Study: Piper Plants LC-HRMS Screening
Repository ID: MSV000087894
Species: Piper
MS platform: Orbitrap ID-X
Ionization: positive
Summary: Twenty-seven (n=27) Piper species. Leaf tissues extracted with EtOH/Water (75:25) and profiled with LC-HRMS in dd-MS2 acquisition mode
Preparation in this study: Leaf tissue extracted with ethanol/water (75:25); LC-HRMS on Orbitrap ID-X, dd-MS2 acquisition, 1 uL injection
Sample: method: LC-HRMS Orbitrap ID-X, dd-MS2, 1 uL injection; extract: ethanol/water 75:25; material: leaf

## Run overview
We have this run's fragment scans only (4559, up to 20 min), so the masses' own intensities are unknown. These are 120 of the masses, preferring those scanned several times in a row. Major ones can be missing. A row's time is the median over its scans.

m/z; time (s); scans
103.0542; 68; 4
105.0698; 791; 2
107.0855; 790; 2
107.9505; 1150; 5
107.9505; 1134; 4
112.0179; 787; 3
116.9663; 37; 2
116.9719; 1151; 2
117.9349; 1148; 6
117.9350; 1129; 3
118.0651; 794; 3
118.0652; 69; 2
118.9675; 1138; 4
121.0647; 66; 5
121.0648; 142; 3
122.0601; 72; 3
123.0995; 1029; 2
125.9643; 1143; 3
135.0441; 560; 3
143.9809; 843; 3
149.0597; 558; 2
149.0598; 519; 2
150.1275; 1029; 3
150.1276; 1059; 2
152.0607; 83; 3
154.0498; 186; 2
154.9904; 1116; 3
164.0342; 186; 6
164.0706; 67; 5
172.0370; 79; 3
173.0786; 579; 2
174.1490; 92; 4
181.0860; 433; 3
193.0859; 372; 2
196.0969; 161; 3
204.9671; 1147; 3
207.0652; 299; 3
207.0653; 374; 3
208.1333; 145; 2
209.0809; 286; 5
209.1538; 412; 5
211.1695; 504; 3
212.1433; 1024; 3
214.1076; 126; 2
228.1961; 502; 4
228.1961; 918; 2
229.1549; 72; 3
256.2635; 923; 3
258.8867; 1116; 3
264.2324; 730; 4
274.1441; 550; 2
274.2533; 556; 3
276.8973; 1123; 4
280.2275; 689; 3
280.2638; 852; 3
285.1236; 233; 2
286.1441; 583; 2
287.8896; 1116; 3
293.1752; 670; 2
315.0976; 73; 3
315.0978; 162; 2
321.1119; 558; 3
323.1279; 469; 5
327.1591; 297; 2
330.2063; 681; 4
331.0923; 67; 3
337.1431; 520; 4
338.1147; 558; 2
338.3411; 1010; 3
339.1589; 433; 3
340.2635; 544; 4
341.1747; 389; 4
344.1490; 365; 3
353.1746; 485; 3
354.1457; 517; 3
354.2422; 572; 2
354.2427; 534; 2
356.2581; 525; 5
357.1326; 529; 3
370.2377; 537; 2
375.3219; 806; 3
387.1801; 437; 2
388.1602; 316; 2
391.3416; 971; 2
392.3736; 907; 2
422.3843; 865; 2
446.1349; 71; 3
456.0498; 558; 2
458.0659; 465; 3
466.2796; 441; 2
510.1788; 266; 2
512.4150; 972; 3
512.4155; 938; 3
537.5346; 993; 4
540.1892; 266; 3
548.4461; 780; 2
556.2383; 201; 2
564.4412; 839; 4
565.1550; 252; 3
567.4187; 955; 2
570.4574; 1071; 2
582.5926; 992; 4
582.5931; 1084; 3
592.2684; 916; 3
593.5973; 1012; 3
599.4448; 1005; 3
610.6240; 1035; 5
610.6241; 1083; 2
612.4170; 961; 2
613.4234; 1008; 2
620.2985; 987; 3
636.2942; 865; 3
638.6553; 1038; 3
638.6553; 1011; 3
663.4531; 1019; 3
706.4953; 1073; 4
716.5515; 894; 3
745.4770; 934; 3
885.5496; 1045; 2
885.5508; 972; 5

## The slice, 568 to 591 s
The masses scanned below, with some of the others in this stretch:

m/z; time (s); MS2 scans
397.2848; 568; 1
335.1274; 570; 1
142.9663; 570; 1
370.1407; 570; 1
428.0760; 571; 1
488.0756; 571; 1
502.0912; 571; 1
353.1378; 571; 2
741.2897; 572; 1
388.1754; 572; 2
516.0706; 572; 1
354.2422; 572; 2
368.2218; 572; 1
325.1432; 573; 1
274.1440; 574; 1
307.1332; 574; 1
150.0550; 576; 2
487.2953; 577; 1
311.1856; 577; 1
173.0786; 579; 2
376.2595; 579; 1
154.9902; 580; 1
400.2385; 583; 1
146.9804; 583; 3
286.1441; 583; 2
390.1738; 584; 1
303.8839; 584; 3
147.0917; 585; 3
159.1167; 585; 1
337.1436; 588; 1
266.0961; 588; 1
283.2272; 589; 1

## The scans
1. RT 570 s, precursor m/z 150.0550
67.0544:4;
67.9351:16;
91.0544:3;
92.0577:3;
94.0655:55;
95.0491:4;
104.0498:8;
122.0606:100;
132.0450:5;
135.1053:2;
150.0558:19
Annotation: The ion is C8H8NO2+. This scan alone may not settle the call.
Annotated peaks:
  m/z 94.0655 C6H8N+ (loss of C2O2)
  m/z 104.0498 C7H6N+ (loss of CH2O2)
  m/z 122.0606 C7H8NO+ (loss of CO)
  m/z 132.0450 C8H6NO+ (loss of H2O)
  m/z 150.0558 C8H8NO2+ (precursor)

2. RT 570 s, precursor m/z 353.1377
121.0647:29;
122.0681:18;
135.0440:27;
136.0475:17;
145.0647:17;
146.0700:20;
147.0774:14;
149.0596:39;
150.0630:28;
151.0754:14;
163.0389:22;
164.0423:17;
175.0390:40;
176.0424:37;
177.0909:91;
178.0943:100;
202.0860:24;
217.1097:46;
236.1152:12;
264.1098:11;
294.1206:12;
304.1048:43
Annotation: Likely formula C21H20O5 ([M+H]+, ion C21H21O5+). Some main peaks are unassigned, so the spectrum may be mixed.

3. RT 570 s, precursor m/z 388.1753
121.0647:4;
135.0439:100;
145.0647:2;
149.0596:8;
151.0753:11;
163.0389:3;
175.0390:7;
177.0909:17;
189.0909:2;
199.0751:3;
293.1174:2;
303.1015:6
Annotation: Tentatively Kusunokinin, COc1ccc(CC2COC(=O)C2Cc2ccc3c(c2)OCO3)cc1OC (C21H22O6, [M+NH4]+). Class: Furanoid lignans.
Structure candidates for C21H22O6 [M+NH4]+, most likely first:
  Kusunokinin, COc1ccc(CC2COC(=O)C2Cc2ccc3c(c2)OCO3)cc1OC 0.54
  not listed 0.46
Annotated peaks:
  m/z 121.0647 C8H9O+
  m/z 135.0439 C8H7O2+
  m/z 149.0596 C9H9O2+
  m/z 151.0753 C9H11O2+
  m/z 175.0390 C10H7O3+
  m/z 177.0909 C11H13O2+
  m/z 303.1015 C20H15O3+

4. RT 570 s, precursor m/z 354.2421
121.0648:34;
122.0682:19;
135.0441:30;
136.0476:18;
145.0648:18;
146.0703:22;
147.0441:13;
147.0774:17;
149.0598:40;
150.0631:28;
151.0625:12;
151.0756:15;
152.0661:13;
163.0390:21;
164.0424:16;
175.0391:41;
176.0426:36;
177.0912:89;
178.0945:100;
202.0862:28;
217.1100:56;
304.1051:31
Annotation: Ion formula probably C23H32NO2+. Some main peaks are unassigned, so the spectrum may be mixed.

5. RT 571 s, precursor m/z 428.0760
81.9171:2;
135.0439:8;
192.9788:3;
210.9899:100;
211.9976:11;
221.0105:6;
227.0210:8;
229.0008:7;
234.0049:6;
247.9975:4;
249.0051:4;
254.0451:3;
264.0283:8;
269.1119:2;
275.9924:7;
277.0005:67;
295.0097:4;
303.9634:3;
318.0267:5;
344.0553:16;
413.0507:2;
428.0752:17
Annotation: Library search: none. Ranked ion formulas (unconfirmed): C16H18N3O9S+ 0.78. If right, neutral C16H17N3O9S, [M+H]+. If C16H18N3O9S+: assigned ions: 318.0267 C11H12NO8S+, 277.0005 C9H9O8S+, 275.9924 C7H6N3O7S+, 229.0008 C5H9O8S+, 221.0105 C7H9O6S+, 210.9899 C5H7O7S+, 135.0439 C8H7O2+.

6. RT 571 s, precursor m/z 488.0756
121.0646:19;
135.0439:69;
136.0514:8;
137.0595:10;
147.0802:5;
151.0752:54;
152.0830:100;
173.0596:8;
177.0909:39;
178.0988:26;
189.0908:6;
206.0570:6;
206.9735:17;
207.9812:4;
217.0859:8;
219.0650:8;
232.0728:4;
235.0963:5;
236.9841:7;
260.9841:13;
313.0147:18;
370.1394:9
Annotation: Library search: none. Ranked ion formulas (unconfirmed): C21H18N3O9S+ 0.40. By mass alone: 121.0646 C8H9O+.

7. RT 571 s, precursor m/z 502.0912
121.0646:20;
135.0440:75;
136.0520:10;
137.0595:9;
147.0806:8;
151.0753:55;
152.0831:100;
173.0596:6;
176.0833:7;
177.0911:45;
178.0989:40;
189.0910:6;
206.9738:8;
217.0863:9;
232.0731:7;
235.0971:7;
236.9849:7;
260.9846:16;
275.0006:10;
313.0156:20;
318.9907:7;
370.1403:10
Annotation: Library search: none. Ranked ion formulas (unconfirmed): C22H20N3O9S+ 0.24. By mass alone: 151.0753 C9H11O2+, 121.0646 C8H9O+.

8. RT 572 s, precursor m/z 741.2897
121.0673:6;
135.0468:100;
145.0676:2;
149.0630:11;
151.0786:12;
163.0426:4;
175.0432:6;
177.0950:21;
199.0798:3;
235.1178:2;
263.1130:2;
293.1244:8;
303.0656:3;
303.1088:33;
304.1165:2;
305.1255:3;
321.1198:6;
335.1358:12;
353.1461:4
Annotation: Elutes with scan 3, and the two masses fit one molecule, C21H22O6, as [M+NH4]+ there and [2M+H]+ here. So this ion is probably C42H45O12+.

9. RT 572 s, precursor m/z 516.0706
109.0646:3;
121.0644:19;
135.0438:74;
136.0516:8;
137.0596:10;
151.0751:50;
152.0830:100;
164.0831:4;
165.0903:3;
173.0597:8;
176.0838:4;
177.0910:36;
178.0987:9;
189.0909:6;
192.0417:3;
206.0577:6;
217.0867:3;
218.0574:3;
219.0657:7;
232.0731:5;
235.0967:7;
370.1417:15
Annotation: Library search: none. No confident formula. By mass alone: 137.0596 C8H9O2+, 121.0644 C8H9O+.

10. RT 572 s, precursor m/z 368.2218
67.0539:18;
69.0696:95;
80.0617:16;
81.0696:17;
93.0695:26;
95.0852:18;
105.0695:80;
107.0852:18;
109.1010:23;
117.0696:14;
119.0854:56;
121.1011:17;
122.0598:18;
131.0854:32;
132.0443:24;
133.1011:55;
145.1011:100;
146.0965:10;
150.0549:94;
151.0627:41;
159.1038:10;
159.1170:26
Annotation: Ion formula probably C23H30NO3+.
Annotated peaks:
  m/z 67.0539 C5H7+
  m/z 69.0696 C5H9+
  m/z 81.0696 C6H9+
  m/z 93.0695 C7H9+
  m/z 95.0852 C7H11+
  m/z 105.0695 C8H9+
  m/z 107.0852 C8H11+
  m/z 109.1010 C8H13+
  m/z 117.0696 C9H9+
  m/z 119.0854 C9H11+
  m/z 121.1011 C9H13+
  m/z 122.0598 C7H8NO+
  m/z 131.0854 C10H11+
  m/z 132.0443 C8H6NO+
  m/z 133.1011 C10H13+
  m/z 145.1011 C11H13+
  m/z 146.0965 C10H12N+
  m/z 150.0549 C8H8NO2+
  m/z 151.0627 C8H9NO2+•
  m/z 159.1038 C11H13N+•
  m/z 159.1170 C12H15+

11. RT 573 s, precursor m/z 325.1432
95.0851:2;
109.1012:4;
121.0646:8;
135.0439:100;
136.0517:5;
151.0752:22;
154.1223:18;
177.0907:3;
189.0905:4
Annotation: The ion is C20H21O4+.
Annotated peaks:
  m/z 121.0646 C8H9O+
  m/z 135.0439 C8H7O2+
  m/z 151.0752 C9H11O2+
  m/z 189.0905 C12H13O2+

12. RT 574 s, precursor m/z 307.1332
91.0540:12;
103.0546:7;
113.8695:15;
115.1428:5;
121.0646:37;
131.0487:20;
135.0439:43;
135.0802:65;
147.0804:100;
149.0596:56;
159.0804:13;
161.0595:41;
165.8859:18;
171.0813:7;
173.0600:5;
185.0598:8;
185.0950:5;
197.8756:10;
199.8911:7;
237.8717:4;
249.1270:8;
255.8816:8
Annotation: The ion is C20H19O3+.
Annotated peaks:
  m/z 91.0540 C7H7+
  m/z 103.0546 C8H7+
  m/z 121.0646 C8H9O+
  m/z 131.0487 C9H7O+
  m/z 135.0439 C8H7O2+
  m/z 135.0802 C9H11O+
  m/z 147.0804 C10H11O+
  m/z 149.0596 C9H9O2+
  m/z 159.0804 C11H11O+
  m/z 161.0595 C10H9O2+
  m/z 173.0600 C11H9O2+
  m/z 185.0598 C12H9O2+
  m/z 185.0950 C13H13O+
  m/z 249.1270 C18H17O+ (loss of C2H2O2)

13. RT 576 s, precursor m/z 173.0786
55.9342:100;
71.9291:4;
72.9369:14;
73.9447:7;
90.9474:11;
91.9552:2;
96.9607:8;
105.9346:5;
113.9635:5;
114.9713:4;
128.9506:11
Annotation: Likely inorganic or metal-containing ion.

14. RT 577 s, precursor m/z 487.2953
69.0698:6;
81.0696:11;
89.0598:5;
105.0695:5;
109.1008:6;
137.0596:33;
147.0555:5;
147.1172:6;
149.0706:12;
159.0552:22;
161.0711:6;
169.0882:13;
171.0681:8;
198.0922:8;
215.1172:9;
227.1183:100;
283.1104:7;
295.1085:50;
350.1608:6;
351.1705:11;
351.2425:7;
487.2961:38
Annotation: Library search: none. No confident formula. By mass alone: 147.1172 C11H15+, 137.0596 C8H9O2+, 109.1008 C8H13+, 89.0598 C4H9O2+, 81.0696 C6H9+, 69.0698 C5H9+.

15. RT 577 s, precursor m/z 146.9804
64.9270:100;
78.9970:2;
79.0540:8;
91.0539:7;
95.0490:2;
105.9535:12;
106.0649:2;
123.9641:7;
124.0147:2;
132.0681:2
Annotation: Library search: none. No confident formula.

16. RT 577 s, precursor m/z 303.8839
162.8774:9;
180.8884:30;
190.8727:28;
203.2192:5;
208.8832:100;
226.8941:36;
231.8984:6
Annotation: Likely inorganic or metal-containing ion.

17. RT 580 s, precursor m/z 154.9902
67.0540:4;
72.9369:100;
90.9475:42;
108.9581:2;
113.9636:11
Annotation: Likely inorganic or metal-containing ion.

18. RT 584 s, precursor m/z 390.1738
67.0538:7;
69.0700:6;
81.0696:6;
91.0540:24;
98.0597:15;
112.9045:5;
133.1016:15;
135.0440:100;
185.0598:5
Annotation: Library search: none. No confident formula. By mass alone: 98.0597 C5H8NO+, 91.0540 C7H7+, 81.0696 C6H9+, 69.0700 C5H9+, 67.0538 C5H7+. Commonly read as 91.0540 (benzyl or tropylium), though other structures fit.

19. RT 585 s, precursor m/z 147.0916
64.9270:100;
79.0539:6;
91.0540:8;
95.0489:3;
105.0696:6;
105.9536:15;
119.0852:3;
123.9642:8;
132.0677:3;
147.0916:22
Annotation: Ion formula probably C9H11N2+. The call may need more than this one scan. Some main peaks are unassigned, so the spectrum may be mixed.

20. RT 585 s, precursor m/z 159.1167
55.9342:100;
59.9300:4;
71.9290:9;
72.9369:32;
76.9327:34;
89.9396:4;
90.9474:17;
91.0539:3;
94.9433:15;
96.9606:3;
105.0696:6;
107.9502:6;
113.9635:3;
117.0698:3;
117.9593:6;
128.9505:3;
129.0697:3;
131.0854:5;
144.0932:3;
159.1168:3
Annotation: Likely inorganic or metal-containing ion.

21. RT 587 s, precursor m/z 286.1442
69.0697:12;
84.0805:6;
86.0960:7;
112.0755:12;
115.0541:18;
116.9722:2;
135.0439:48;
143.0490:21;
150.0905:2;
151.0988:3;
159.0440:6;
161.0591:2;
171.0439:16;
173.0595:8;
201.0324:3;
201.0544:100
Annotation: [M+H]+ of Piperine (C17H19NO3); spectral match. O=C(C=CC=Cc1ccc2c(c1)OCO2)N1CCCCC1.
Annotated peaks:
  m/z 69.0697 C5H9+
  m/z 84.0805 C5H10N+ tetrahydropyridinium (piperidine type)
  m/z 86.0960 C5H12N+
  m/z 112.0755 C6H10NO+
  m/z 115.0541 C9H7+
  m/z 135.0439 C8H7O2+
  m/z 143.0490 C10H7O+
  m/z 150.0905 C9H12NO+
  m/z 159.0440 C10H7O2+
  m/z 171.0439 C11H7O2+
  m/z 173.0595 C11H9O2+
  m/z 201.0544 C12H9O3+ (loss of C5H11N)

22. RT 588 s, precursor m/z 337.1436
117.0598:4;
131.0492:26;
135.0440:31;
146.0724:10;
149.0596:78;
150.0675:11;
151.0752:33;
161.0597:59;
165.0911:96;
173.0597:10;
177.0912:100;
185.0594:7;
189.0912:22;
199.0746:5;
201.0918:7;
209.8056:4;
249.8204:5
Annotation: The ion is C21H21O4+.
Annotated peaks:
  m/z 131.0492 C9H7O+
  m/z 135.0440 C8H7O2+
  m/z 149.0596 C9H9O2+
  m/z 150.0675 C9H10O2+•
  m/z 151.0752 C9H11O2+
  m/z 161.0597 C10H9O2+
  m/z 165.0911 C10H13O2+
  m/z 173.0597 C11H9O2+
  m/z 177.0912 C11H13O2+
  m/z 185.0594 C12H9O2+
  m/z 189.0912 C12H13O2+
  m/z 199.0746 C13H11O2+

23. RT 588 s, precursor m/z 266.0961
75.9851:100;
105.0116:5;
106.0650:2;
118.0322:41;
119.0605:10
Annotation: Ion formula probably C12H16N3O2S+.
Annotated peaks:
  m/z 75.9851 CH2NOS+
  m/z 105.0116 C2H5N2OS+
  m/z 118.0322 C4H8NOS+
  m/z 119.0605 C7H7N2+

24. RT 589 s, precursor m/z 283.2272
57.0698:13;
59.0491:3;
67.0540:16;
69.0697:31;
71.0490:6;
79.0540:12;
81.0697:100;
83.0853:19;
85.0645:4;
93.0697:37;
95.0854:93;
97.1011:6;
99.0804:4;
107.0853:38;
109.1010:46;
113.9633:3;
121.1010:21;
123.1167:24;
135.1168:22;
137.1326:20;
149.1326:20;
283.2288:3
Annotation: The ion is C17H31O3+.
Annotated peaks:
  m/z 57.0698 C4H9+
  m/z 67.0540 C5H7+
  m/z 69.0697 C5H9+
  m/z 71.0490 C4H7O+
  m/z 79.0540 C6H7+
  m/z 81.0697 C6H9+
  m/z 83.0853 C6H11+
  m/z 93.0697 C7H9+
  m/z 95.0854 C7H11+
  m/z 97.1011 C7H13+
  m/z 107.0853 C8H11+
  m/z 109.1010 C8H13+
  m/z 121.1010 C9H13+
  m/z 123.1167 C9H15+
  m/z 135.1168 C10H15+
  m/z 137.1326 C10H17+
  m/z 149.1326 C11H17+
  m/z 283.2288 C17H31O3+ (precursor)

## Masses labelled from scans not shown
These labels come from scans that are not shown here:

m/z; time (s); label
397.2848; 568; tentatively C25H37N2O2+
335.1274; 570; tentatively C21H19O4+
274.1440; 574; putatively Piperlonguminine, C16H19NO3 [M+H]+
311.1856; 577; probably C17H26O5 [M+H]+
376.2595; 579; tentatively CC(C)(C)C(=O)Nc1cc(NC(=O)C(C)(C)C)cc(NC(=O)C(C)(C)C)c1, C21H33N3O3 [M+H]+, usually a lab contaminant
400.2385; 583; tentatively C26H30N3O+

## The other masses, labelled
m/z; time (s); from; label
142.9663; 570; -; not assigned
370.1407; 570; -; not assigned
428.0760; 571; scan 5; not assigned
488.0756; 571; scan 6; not assigned
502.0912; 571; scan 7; not assigned
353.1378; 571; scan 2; probably C21H20O5 [M+H]+ (the spectrum may be mixed)
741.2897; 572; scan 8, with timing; probably [2M+H]+ of the molecule that gives 388.1754 (tentatively Kusunokinin)
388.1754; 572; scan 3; tentatively Kusunokinin, C21H22O6 [M+NH4]+
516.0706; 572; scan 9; not assigned
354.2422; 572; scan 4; tentatively C23H32NO2+ (the spectrum may be mixed)
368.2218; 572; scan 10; tentatively C23H30NO3+
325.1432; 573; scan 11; C20H21O4+
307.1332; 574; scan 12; C20H19O3+
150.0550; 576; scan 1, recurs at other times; probably C8H8NO2+ (perhaps background, or a peak's tail)
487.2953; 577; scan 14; not assigned
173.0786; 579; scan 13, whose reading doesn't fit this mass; not assigned
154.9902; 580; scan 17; probably an inorganic or metal-containing ion
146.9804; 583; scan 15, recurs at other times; not assigned (perhaps background, or a peak's tail)
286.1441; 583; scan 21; putatively Piperine, C17H19NO3 [M+H]+
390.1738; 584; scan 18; not assigned
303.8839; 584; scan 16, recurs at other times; probably an inorganic or metal-containing ion (perhaps background, or a peak's tail)
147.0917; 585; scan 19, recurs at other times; tentatively C9H11N2+ (the spectrum may be mixed) (perhaps background, or a peak's tail)
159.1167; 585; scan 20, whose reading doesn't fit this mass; not assigned
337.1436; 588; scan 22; C21H21O4+
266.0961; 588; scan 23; tentatively C12H16N3O2S+
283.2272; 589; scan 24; C17H31O3+

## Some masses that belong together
- At 572 s, 2 masses probably come from one molecule, tentatively Kusunokinin (C21H22O6): 388.1754 [M+NH4]+ and 741.2897 [2M+H]+.